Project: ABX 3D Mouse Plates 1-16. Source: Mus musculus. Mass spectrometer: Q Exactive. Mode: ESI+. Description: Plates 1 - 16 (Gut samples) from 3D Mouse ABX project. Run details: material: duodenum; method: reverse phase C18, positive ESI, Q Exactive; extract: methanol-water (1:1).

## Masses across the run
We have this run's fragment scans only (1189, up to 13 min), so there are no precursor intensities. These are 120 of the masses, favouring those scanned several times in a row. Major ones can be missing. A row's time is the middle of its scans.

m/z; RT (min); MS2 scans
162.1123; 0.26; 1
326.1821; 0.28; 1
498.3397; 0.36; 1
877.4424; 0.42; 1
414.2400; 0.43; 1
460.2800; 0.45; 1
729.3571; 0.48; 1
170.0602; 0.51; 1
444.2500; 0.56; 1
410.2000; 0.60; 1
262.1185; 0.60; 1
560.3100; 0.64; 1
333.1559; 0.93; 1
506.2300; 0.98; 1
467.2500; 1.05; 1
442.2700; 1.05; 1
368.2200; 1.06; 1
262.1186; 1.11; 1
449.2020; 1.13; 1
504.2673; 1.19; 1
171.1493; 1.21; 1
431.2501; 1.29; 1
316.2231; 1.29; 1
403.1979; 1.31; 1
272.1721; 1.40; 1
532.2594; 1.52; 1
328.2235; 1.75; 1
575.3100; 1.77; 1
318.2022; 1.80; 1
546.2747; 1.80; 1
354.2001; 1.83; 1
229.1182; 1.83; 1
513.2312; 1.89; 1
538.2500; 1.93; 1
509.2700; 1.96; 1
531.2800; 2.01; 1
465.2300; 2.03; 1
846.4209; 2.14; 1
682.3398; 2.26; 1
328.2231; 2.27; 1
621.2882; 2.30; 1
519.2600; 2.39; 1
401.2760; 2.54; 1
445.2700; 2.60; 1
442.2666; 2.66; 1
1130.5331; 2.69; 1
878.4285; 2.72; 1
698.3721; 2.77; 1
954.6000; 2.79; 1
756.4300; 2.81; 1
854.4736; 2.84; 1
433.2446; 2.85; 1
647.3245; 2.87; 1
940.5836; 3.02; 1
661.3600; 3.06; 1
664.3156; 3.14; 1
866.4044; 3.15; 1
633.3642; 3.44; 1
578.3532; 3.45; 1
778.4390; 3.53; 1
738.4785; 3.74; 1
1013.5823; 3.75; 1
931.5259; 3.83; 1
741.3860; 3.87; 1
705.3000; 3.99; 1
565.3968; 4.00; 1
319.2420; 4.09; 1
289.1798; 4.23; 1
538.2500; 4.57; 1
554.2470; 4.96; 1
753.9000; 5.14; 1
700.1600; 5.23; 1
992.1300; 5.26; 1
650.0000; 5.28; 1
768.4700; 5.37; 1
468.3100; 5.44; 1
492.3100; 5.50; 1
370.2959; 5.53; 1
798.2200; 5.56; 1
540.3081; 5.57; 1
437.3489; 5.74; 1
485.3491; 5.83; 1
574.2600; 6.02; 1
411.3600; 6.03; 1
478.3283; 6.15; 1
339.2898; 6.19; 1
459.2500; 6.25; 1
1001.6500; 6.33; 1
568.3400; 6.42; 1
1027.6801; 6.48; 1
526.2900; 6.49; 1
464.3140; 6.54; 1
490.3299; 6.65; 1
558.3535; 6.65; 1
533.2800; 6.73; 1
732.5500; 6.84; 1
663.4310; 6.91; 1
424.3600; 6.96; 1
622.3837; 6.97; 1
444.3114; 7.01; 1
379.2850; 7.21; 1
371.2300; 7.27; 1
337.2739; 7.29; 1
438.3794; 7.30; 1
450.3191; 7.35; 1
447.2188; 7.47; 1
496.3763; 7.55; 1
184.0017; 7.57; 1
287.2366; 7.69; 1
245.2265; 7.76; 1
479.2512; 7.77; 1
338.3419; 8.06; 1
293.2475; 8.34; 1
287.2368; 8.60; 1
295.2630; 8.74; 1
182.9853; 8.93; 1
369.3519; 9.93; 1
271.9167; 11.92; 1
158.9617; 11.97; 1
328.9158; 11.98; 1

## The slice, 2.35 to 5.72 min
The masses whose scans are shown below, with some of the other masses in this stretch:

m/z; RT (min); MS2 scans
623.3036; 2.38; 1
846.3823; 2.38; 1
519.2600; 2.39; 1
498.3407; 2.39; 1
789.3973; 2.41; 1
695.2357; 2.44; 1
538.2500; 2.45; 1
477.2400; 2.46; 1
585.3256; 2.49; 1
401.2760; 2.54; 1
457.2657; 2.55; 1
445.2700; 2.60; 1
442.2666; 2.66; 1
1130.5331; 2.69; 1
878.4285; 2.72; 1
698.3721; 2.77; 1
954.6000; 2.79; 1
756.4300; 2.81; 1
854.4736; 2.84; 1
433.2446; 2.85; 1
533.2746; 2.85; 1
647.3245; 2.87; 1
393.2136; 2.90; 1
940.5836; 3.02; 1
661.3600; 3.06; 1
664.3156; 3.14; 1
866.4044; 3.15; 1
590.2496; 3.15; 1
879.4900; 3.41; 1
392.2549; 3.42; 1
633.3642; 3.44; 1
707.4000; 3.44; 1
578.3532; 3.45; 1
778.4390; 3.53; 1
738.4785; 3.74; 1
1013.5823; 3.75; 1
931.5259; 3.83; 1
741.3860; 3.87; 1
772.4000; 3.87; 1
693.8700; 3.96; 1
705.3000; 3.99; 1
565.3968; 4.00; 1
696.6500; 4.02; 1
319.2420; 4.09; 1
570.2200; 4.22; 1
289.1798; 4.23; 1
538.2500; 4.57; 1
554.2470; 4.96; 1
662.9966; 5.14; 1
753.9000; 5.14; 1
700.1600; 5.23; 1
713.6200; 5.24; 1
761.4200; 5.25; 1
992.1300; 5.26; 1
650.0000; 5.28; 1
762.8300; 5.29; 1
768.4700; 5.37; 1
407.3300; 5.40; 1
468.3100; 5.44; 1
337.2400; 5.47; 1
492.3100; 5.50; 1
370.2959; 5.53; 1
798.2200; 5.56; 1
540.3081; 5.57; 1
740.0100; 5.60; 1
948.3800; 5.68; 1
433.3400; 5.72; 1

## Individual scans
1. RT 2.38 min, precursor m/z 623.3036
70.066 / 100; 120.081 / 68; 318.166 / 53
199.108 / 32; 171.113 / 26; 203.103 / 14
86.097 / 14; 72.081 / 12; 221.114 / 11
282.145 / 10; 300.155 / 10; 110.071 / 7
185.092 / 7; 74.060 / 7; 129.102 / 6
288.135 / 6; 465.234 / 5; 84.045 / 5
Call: Likely formula C28H42N6O10 ([M+H]+, ion C28H43N6O10+). Likely class: Polypeptides.
Fragment ions:
- m/z 70.066 C4H8N+
- m/z 72.081 C4H10N+
- m/z 74.060 C3H8NO+
- m/z 84.045 C4H6NO+
- m/z 86.097 C5H12N+
- m/z 110.071 C5H8N3+
- m/z 120.081 C8H10N+
- m/z 171.113 C8H15N2O2+
- m/z 185.092 C8H13N2O3+
- m/z 199.108 C9H15N2O3+
- m/z 203.103 C8H15N2O4+
- m/z 282.145 C13H20N3O4+
- m/z 288.135 C15H18N3O3+
- m/z 300.155 C13H22N3O5+
- m/z 318.166 C13H24N3O6+
- m/z 465.234 C22H33N4O7+ loss of C6H10N2O3

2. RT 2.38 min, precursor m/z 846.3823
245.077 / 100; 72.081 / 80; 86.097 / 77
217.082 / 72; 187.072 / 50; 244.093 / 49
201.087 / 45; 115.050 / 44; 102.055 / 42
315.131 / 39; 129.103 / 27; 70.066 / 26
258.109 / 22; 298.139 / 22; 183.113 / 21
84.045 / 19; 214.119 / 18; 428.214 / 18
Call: Likely formula C34H55N9O16 ([M+H]+, ion C34H56N9O16+). Likely class: Polypeptides.
Fragment ions:
- m/z 70.066 C4H8N+
- m/z 72.081 C4H10N+
- m/z 84.045 C4H6NO+
- m/z 86.097 C5H12N+
- m/z 102.055 C4H8NO2+
- m/z 115.050 C4H7N2O2+
- m/z 183.113 C9H15N2O2+
- m/z 187.072 C7H11N2O4+
- m/z 201.087 C8H13N2O4+
- m/z 214.119 C9H16N3O3+
- m/z 217.082 C8H13N2O5+
- m/z 244.093 C9H14N3O5+
- m/z 245.077 C9H13N2O6+
- m/z 258.109 C10H16N3O5+

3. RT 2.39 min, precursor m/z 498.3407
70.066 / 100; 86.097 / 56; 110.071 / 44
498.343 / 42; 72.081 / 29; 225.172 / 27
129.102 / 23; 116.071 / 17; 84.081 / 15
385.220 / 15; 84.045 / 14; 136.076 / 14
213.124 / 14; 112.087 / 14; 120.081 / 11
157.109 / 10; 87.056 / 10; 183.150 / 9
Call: Likely formula C23H43N7O5 ([M+H]+, ion C23H44N7O5+).
Structure candidates for C23H43N7O5 [M+H]+, most likely first:
- CCC(C)C(NC(=O)C(N)CCCNC(=N)N)C(=O)NC(C(=O)N1CCCC1C(=O)O)C(C)CC (in silico) 4%
- CCC(C)C(NC(=O)C(N)CCCNC(=N)N)C(=O)NC(CC(C)C)C(=O)N1CCCC1C(=O)O (in silico) 3%
- CCC(C)C(NC(=O)C(CC(C)C)NC(=O)C(N)CCCNC(=N)N)C(=O)N1CCCC1C(=O)O (in silico) 3%
- other 90%
Fragment ions:
- m/z 70.066 C4H8N+
- m/z 72.081 C4H10N+
- m/z 84.045 C4H6NO+
- m/z 84.081 C5H10N+
- m/z 86.097 C5H12N+
- m/z 87.056 C3H7N2O+
- m/z 110.071 C5H8N3+
- m/z 112.087 C5H10N3+
- m/z 116.071 C5H10NO2+
- m/z 120.081 C8H10N+
- m/z 136.076 C8H10NO+
- m/z 157.109 C6H13N4O+
- m/z 183.150 C10H19N2O+
- m/z 213.124 C10H17N2O3+
- m/z 225.172 C11H21N4O+
- m/z 385.220 C16H29N6O5+ loss of C7H15N
- m/z 498.343 C23H44N7O5+ precursor

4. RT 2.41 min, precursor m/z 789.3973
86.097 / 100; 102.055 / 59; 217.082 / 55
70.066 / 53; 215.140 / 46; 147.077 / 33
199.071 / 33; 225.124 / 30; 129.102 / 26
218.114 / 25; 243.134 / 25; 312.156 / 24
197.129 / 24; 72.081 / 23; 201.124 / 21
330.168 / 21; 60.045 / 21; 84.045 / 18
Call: Likely formula C33H56N8O14 ([M+H]+, ion C33H57N8O14+). Likely class: Polypeptides.
Fragment ions:
- m/z 60.045 C2H6NO+
- m/z 70.066 C4H8N+
- m/z 72.081 C4H10N+
- m/z 84.045 C4H6NO+
- m/z 86.097 C5H12N+
- m/z 102.055 C4H8NO2+
- m/z 147.077 C5H11N2O3+
- m/z 197.129 C10H17N2O2+
- m/z 199.071 C8H11N2O4+
- m/z 201.124 C9H17N2O3+
- m/z 215.140 C10H19N2O3+
- m/z 217.082 C8H13N2O5+
- m/z 225.124 C11H17N2O3+
- m/z 243.134 C11H19N2O4+

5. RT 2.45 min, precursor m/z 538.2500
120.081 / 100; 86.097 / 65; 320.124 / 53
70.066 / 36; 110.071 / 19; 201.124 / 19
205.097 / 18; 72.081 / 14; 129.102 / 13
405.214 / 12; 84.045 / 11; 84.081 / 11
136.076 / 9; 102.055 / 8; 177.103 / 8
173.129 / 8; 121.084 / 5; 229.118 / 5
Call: Likely formula C24H35N5O9 ([M+H]+, ion C24H36N5O9+). Likely class: Polypeptides.
Fragment ions:
- m/z 70.066 C4H8N+
- m/z 72.081 C4H10N+
- m/z 84.045 C4H6NO+
- m/z 84.081 C5H10N+
- m/z 86.097 C5H12N+
- m/z 102.055 C4H8NO2+
- m/z 110.071 C5H8N3+
- m/z 120.081 C8H10N+
- m/z 136.076 C8H10NO+
- m/z 173.129 C8H17N2O2+
- m/z 177.103 C10H13N2O+
- m/z 201.124 C9H17N2O3+
- m/z 205.097 C11H13N2O2+
- m/z 229.118 C10H17N2O4+
- m/z 320.124 C15H18N3O5+

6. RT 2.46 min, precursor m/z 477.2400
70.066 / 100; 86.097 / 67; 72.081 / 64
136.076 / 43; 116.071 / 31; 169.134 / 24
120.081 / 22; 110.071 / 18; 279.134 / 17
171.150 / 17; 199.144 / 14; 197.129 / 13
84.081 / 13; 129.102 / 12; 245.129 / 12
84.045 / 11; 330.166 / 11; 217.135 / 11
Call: Likely formula C20H36N4O7S ([M+H]+, ion C20H37N4O7S+).
Fragment ions:
- m/z 70.066 C4H8N+
- m/z 72.081 C4H10N+
- m/z 84.045 C4H6NO+
- m/z 84.081 C5H10N+
- m/z 86.097 C5H12N+
- m/z 110.071 C5H8N3+
- m/z 116.071 C5H10NO2+
- m/z 120.081 C8H10N+
- m/z 136.076 C8H10NO+
- m/z 169.134 C9H17N2O+
- m/z 171.150 C9H19N2O+
- m/z 197.129 C10H17N2O2+
- m/z 199.144 C10H19N2O2+
- m/z 245.129 C14H17N2O2+
- m/z 279.134 C14H19N2O4+
- m/z 330.166 C14H24N3O6+ loss of C6H13NOS

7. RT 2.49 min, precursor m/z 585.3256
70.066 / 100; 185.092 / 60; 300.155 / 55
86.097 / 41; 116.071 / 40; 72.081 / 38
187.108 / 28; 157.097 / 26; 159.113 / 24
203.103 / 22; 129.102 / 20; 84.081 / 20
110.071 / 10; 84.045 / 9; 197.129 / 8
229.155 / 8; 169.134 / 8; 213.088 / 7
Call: The ion is C26H45N6O9+. Likely class: Polypeptides.
Fragment ions:
- m/z 70.066 C4H8N+
- m/z 72.081 C4H10N+
- m/z 84.045 C4H6NO+
- m/z 84.081 C5H10N+
- m/z 86.097 C5H12N+
- m/z 110.071 C5H8N3+
- m/z 116.071 C5H10NO2+
- m/z 157.097 C7H13N2O2+
- m/z 159.113 C7H15N2O2+
- m/z 169.134 C9H17N2O+
- m/z 185.092 C8H13N2O3+
- m/z 187.108 C8H15N2O3+
- m/z 197.129 C10H17N2O2+
- m/z 203.103 C8H15N2O4+
- m/z 229.155 C11H21N2O3+
- m/z 300.155 C13H22N3O5+

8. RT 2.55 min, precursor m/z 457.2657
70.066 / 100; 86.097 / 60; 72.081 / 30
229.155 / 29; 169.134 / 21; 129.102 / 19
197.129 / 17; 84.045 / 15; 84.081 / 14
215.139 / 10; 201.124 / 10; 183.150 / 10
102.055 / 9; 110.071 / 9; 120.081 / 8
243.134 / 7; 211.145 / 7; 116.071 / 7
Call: Likely formula C21H36N4O7 ([M+H]+, ion C21H37N4O7+).
Fragment ions:
- m/z 70.066 C4H8N+
- m/z 72.081 C4H10N+
- m/z 84.045 C4H6NO+
- m/z 84.081 C5H10N+
- m/z 86.097 C5H12N+
- m/z 102.055 C4H8NO2+
- m/z 110.071 C5H8N3+
- m/z 116.071 C5H10NO2+
- m/z 120.081 C8H10N+
- m/z 169.134 C9H17N2O+
- m/z 183.150 C10H19N2O+
- m/z 197.129 C10H17N2O2+
- m/z 201.124 C9H17N2O3+
- m/z 211.145 C11H19N2O2+
- m/z 215.139 C10H19N2O3+
- m/z 229.155 C11H21N2O3+
- m/z 243.134 C11H19N2O4+

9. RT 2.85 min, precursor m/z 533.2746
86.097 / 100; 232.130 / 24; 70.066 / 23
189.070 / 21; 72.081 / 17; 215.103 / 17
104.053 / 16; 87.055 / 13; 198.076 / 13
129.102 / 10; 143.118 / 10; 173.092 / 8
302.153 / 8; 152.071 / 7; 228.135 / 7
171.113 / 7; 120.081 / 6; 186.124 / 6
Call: Likely formula C22H40N6O7S ([M+H]+, ion C22H41N6O7S+). Likely class: Carboxylic acids and derivatives.
Structure candidates for C22H40N6O7S [M+H]+, most likely first:
- CCC(C)C(NC(=O)CNC(=O)C(N)CCSC)C(=O)NC(CC(N)=O)C(=O)NC(C(=O)O)C(C)C (in silico) 17%
- other 83%
Fragment ions:
- m/z 70.066 C4H8N+
- m/z 72.081 C4H10N+
- m/z 86.097 C5H12N+
- m/z 87.055 C3H7N2O+
- m/z 104.053 C4H10NS+
- m/z 120.081 C8H10N+
- m/z 143.118 C7H15N2O+
- m/z 152.071 C8H10NO2+
- m/z 171.113 C8H15N2O2+
- m/z 173.092 C7H13N2O3+
- m/z 186.124 C8H16N3O2+
- m/z 198.076 C9H12NO4+
- m/z 215.103 C9H15N2O4+
- m/z 228.135 C10H18N3O3+
- m/z 232.130 C9H18N3O4+
- m/z 302.153 C13H24N3O3S+

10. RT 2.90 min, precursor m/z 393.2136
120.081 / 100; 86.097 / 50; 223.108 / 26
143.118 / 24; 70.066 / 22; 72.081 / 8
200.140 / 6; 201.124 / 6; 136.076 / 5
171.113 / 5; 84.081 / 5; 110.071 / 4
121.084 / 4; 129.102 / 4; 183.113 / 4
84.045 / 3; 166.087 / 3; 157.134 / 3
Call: Likely formula C19H28N4O5 ([M+H]+, ion C19H29N4O5+). Likely class: Polypeptides.
Fragment ions:
- m/z 70.066 C4H8N+
- m/z 72.081 C4H10N+
- m/z 84.081 C5H10N+
- m/z 86.097 C5H12N+
- m/z 110.071 C5H8N3+
- m/z 120.081 C8H10N+
- m/z 136.076 C8H10NO+
- m/z 143.118 C7H15N2O+
- m/z 171.113 C8H15N2O2+
- m/z 200.140 C9H18N3O2+ loss of C10H11NO3
- m/z 201.124 C9H17N2O3+ loss of C10H12N2O2
- m/z 223.108 C11H15N2O3+ loss of C8H14N2O2

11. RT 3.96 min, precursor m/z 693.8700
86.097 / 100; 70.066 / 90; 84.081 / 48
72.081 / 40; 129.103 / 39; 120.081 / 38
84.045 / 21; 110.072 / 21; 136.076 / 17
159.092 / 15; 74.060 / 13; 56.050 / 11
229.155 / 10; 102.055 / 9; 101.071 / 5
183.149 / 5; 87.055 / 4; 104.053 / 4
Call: Small ions: 159.092 C10H11N2+, 120.081 C8H10N+, 110.072 C5H8N3+, 102.055 C4H8NO2+, 101.071 C4H9N2O+, 86.097 C5H12N+, 84.081 C5H10N+, 84.045 C4H6NO+, 74.060 C3H8NO+, 72.081 C4H10N+, 70.066 C4H8N+, 56.050 C3H6N+. Often a marker: 120.081 (phenylalanine immonium), 110.072 (histidine immonium), 86.097 (leucine or isoleucine immonium); isomers are possible. Formula: undetermined. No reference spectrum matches.

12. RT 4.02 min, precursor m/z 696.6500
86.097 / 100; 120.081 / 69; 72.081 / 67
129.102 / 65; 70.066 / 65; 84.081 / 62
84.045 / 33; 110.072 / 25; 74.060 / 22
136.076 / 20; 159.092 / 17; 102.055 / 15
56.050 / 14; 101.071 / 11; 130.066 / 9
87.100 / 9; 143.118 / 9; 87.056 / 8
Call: Small ions: 136.076 C8H10NO+, 130.066 C9H8N+, 120.081 C8H10N+, 102.055 C4H8NO2+, 86.097 C5H12N+, 84.081 C5H10N+, 84.045 C4H6NO+, 74.060 C3H8NO+, 72.081 C4H10N+, 70.066 C4H8N+, 56.050 C3H6N+. Often a marker: 136.076 (tyrosine immonium), 120.081 (phenylalanine immonium), 86.097 (leucine or isoleucine immonium); isomers are possible. Tentative formulas, best first: C43H86NO5+ 0.82. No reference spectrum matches.

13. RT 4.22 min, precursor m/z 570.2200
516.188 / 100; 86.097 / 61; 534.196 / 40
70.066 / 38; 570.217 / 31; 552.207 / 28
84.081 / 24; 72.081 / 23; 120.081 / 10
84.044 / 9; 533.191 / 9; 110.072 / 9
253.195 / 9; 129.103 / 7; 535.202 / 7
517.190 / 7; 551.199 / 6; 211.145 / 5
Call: Formula only (level 4): C26H26F3N9O3, [M+H]+.
Fragment ions:
- m/z 70.066 C4H8N+
- m/z 72.081 C4H10N+
- m/z 84.044 C4H6NO+
- m/z 84.081 C5H10N+
- m/z 86.097 C5H12N+
- m/z 110.072 C5H8N3+
- m/z 120.081 C8H10N+
- m/z 516.188 C26H21F3N9+ loss of 3 H2O
- m/z 534.196 C26H23F3N9O+ loss of 2 H2O
- m/z 552.207 C26H25F3N9O2+ loss of H2O
- m/z 570.217 C26H27F3N9O3+ precursor

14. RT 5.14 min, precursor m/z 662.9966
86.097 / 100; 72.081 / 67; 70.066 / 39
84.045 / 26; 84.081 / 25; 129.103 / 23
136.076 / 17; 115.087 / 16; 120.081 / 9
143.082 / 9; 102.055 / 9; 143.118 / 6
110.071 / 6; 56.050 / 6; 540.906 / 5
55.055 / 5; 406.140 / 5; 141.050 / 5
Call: Small ions: 143.118 C7H15N2O+, 143.082 C6H11N2O2+, 136.076 C8H10NO+, 120.081 C8H10N+, 115.087 C5H11N2O+, 110.071 C5H8N3+, 102.055 C4H8NO2+, 86.097 C5H12N+, 84.081 C5H10N+, 84.045 C4H6NO+, 72.081 C4H10N+, 70.066 C4H8N+, 56.050 C3H6N+, 55.055 C4H7+. Often a marker: 136.076 (tyrosine immonium), 86.097 (leucine or isoleucine immonium), 84.081 (lysine or pipecolate immonium); isomers are possible. Formula: undetermined. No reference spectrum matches.

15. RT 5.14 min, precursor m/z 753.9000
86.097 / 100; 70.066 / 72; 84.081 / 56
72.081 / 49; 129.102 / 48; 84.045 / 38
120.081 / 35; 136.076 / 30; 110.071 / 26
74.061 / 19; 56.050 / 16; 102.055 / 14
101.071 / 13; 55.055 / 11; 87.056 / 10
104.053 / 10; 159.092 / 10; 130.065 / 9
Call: Small ions: 159.092 C10H11N2+, 136.076 C8H10NO+, 130.065 C9H8N+, 120.081 C8H10N+, 110.071 C5H8N3+, 102.055 C4H8NO2+, 101.071 C4H9N2O+, 87.056 C3H7N2O+, 86.097 C5H12N+, 84.081 C5H10N+, 84.045 C4H6NO+, 74.061 C3H8NO+, 72.081 C4H10N+, 70.066 C4H8N+, 56.050 C3H6N+, 55.055 C4H7+. Often a marker: 136.076 (tyrosine immonium), 120.081 (phenylalanine immonium), 110.071 (histidine immonium); isomers are possible. Formula: undetermined. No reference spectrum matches.

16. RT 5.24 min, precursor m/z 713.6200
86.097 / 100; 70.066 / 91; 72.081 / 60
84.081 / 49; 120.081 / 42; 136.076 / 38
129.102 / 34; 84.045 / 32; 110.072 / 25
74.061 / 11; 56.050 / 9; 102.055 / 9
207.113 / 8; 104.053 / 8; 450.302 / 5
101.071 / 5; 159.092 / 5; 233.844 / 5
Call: Tentative formulas, best first: C45H81N2O4+ 0.56. Assuming C45H81N2O4+: assigned product ions: 207.113 C11H15N2O2+, 159.092 C10H11N2+, 136.076 C8H10NO+, 120.081 C8H10N+, 102.055 C4H8NO2+, 101.071 C4H9N2O+, 86.097 C5H12N+, 84.081 C5H10N+, 84.045 C4H6NO+, 74.061 C3H8NO+, 72.081 C4H10N+, 70.066 C4H8N+, 56.050 C3H6N+. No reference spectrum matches.

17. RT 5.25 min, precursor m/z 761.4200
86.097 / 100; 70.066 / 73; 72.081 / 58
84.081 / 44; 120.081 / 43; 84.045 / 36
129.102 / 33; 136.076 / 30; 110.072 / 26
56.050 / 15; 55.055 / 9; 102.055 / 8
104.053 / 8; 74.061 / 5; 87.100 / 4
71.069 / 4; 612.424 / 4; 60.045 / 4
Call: Small ions: 136.076 C8H10NO+, 120.081 C8H10N+, 110.072 C5H8N3+, 102.055 C4H8NO2+, 86.097 C5H12N+, 84.081 C5H10N+, 84.045 C4H6NO+, 74.061 C3H8NO+, 72.081 C4H10N+, 70.066 C4H8N+, 56.050 C3H6N+, 55.055 C4H7+. Often a marker: 136.076 (tyrosine immonium), 120.081 (phenylalanine immonium), 110.072 (histidine immonium); isomers are possible. Formula: undetermined. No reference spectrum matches.

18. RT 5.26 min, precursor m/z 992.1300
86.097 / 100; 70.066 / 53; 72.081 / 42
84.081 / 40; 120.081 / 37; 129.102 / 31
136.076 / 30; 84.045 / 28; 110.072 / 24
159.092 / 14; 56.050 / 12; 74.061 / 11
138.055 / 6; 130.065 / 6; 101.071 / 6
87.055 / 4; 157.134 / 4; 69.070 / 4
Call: Small ions: 159.092 C10H11N2+, 136.076 C8H10NO+, 130.065 C9H8N+, 120.081 C8H10N+, 110.072 C5H8N3+, 101.071 C4H9N2O+, 86.097 C5H12N+, 84.081 C5H10N+, 84.045 C4H6NO+, 74.061 C3H8NO+, 72.081 C4H10N+, 70.066 C4H8N+, 56.050 C3H6N+. Often a marker: 136.076 (tyrosine immonium), 120.081 (phenylalanine immonium), 110.072 (histidine immonium); isomers are possible. Formula: undetermined. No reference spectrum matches.

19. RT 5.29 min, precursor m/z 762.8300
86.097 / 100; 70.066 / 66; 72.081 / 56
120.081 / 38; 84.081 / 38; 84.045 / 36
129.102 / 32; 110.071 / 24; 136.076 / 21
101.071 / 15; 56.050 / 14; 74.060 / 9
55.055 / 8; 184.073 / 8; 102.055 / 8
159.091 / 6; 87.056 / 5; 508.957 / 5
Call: Small ions: 159.091 C10H11N2+, 136.076 C8H10NO+, 120.081 C8H10N+, 110.071 C5H8N3+, 102.055 C4H8NO2+, 101.071 C4H9N2O+, 86.097 C5H12N+, 84.081 C5H10N+, 84.045 C4H6NO+, 74.060 C3H8NO+, 72.081 C4H10N+, 70.066 C4H8N+, 56.050 C3H6N+, 55.055 C4H7+. Often a marker: 136.076 (tyrosine immonium), 120.081 (phenylalanine immonium), 110.071 (histidine immonium); isomers are possible. Formula: undetermined. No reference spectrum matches.

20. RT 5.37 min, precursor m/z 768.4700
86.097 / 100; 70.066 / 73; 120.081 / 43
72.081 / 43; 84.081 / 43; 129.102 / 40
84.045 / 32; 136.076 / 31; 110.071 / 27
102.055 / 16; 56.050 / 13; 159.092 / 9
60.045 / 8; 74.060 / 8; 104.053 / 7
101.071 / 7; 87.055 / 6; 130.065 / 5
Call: Small ions: 159.092 C10H11N2+, 136.076 C8H10NO+, 120.081 C8H10N+, 110.071 C5H8N3+, 102.055 C4H8NO2+, 101.071 C4H9N2O+, 87.055 C3H7N2O+, 86.097 C5H12N+, 84.081 C5H10N+, 84.045 C4H6NO+, 74.060 C3H8NO+, 72.081 C4H10N+, 70.066 C4H8N+, 60.045 C2H6NO+, 56.050 C3H6N+. Often a marker: 136.076 (tyrosine immonium), 120.081 (phenylalanine immonium), 110.071 (histidine immonium); isomers are possible. Formula: undetermined. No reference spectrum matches.

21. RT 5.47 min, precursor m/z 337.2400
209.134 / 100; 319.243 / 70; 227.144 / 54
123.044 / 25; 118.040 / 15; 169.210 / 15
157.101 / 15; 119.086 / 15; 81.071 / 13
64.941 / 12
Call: Small ions: 123.044 C7H7O2+, 119.086 C9H11+, 118.040 C6H4N3+, 81.071 C6H9+. Formula: undetermined. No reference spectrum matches.

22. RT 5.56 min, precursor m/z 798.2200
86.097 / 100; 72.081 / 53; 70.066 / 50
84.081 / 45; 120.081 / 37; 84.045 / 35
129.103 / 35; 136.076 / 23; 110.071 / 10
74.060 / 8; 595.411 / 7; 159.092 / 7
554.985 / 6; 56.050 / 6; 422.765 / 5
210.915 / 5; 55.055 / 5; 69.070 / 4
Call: Small ions: 159.092 C10H11N2+, 136.076 C8H10NO+, 120.081 C8H10N+, 110.071 C5H8N3+, 86.097 C5H12N+, 84.081 C5H10N+, 84.045 C4H6NO+, 74.060 C3H8NO+, 72.081 C4H10N+, 70.066 C4H8N+, 56.050 C3H6N+. Often a marker: 136.076 (tyrosine immonium), 120.081 (phenylalanine immonium), 86.097 (leucine or isoleucine immonium); isomers are possible. Formula: undetermined. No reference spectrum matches.

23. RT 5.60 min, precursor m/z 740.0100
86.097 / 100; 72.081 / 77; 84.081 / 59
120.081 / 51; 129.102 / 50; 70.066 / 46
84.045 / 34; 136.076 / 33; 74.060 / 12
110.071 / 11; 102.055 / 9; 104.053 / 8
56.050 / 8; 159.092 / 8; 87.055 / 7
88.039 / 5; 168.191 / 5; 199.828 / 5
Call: Small ions: 159.092 C10H11N2+, 136.076 C8H10NO+, 120.081 C8H10N+, 110.071 C5H8N3+, 102.055 C4H8NO2+, 88.039 C3H6NO2+, 87.055 C3H7N2O+, 86.097 C5H12N+, 84.081 C5H10N+, 84.045 C4H6NO+, 74.060 C3H8NO+, 72.081 C4H10N+, 70.066 C4H8N+, 56.050 C3H6N+. Often a marker: 136.076 (tyrosine immonium), 120.081 (phenylalanine immonium), 86.097 (leucine or isoleucine immonium); isomers are possible. Formula: undetermined. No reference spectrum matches.

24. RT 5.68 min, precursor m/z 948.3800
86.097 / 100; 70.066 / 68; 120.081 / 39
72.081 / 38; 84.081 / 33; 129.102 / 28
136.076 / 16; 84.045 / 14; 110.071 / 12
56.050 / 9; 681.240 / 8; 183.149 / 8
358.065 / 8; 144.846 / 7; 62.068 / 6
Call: Small ions: 136.076 C8H10NO+, 120.081 C8H10N+, 110.071 C5H8N3+, 86.097 C5H12N+, 84.081 C5H10N+, 84.045 C4H6NO+, 72.081 C4H10N+, 70.066 C4H8N+, 56.050 C3H6N+. Often a marker: 136.076 (tyrosine immonium), 120.081 (phenylalanine immonium), 86.097 (leucine or isoleucine immonium); isomers are possible. Formula: undetermined. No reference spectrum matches.

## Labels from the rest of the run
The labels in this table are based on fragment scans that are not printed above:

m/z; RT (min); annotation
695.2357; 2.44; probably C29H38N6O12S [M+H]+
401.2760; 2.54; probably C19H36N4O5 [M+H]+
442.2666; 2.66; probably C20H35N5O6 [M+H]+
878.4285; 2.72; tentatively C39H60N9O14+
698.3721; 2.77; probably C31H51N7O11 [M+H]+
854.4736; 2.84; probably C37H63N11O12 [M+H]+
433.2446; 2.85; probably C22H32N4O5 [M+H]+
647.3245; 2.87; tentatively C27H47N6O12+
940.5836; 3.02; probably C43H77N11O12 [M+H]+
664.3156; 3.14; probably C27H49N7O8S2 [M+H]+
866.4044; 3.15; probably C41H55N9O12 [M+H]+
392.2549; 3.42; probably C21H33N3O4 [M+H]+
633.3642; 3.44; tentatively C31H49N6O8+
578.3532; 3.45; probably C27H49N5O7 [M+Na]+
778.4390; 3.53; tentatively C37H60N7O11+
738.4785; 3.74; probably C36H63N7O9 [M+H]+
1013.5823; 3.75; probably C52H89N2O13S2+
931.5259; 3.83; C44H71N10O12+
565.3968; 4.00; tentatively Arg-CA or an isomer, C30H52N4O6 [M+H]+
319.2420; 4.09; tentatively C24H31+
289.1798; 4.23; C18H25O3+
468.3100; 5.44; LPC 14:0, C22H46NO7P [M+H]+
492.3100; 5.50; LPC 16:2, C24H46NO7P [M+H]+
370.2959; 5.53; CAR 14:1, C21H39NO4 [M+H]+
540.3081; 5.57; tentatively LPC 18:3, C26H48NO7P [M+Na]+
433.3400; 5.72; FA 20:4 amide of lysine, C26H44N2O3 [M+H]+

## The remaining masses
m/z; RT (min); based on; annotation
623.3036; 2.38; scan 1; probably C28H42N6O10 [M+H]+
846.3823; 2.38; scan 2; probably C34H55N9O16 [M+H]+
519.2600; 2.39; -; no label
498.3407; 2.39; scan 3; probably C23H43N7O5 [M+H]+
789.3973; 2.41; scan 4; probably C33H56N8O14 [M+H]+
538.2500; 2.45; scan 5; probably C24H35N5O9 [M+H]+
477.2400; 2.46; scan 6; probably C20H36N4O7S [M+H]+
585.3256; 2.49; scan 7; C26H45N6O9+
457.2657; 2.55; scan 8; probably C21H36N4O7 [M+H]+
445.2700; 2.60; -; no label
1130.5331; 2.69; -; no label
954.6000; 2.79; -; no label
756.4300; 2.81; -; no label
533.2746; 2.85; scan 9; probably C22H40N6O7S [M+H]+
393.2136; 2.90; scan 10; probably C19H28N4O5 [M+H]+
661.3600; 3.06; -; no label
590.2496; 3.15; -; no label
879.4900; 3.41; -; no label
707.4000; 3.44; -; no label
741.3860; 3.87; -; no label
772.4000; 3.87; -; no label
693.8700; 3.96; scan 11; no label
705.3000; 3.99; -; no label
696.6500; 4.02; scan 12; no label
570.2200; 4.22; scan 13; probably C26H26F3N9O3 [M+H]+
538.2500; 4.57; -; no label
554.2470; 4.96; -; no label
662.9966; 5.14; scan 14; no label
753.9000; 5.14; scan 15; no label
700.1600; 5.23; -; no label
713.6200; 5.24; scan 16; no label
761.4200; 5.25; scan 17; no label
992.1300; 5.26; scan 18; no label
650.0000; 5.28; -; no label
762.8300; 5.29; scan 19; no label
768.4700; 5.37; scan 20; no label
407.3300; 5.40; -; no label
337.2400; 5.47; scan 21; no label
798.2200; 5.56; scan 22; no label
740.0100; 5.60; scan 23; no label
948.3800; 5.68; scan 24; no label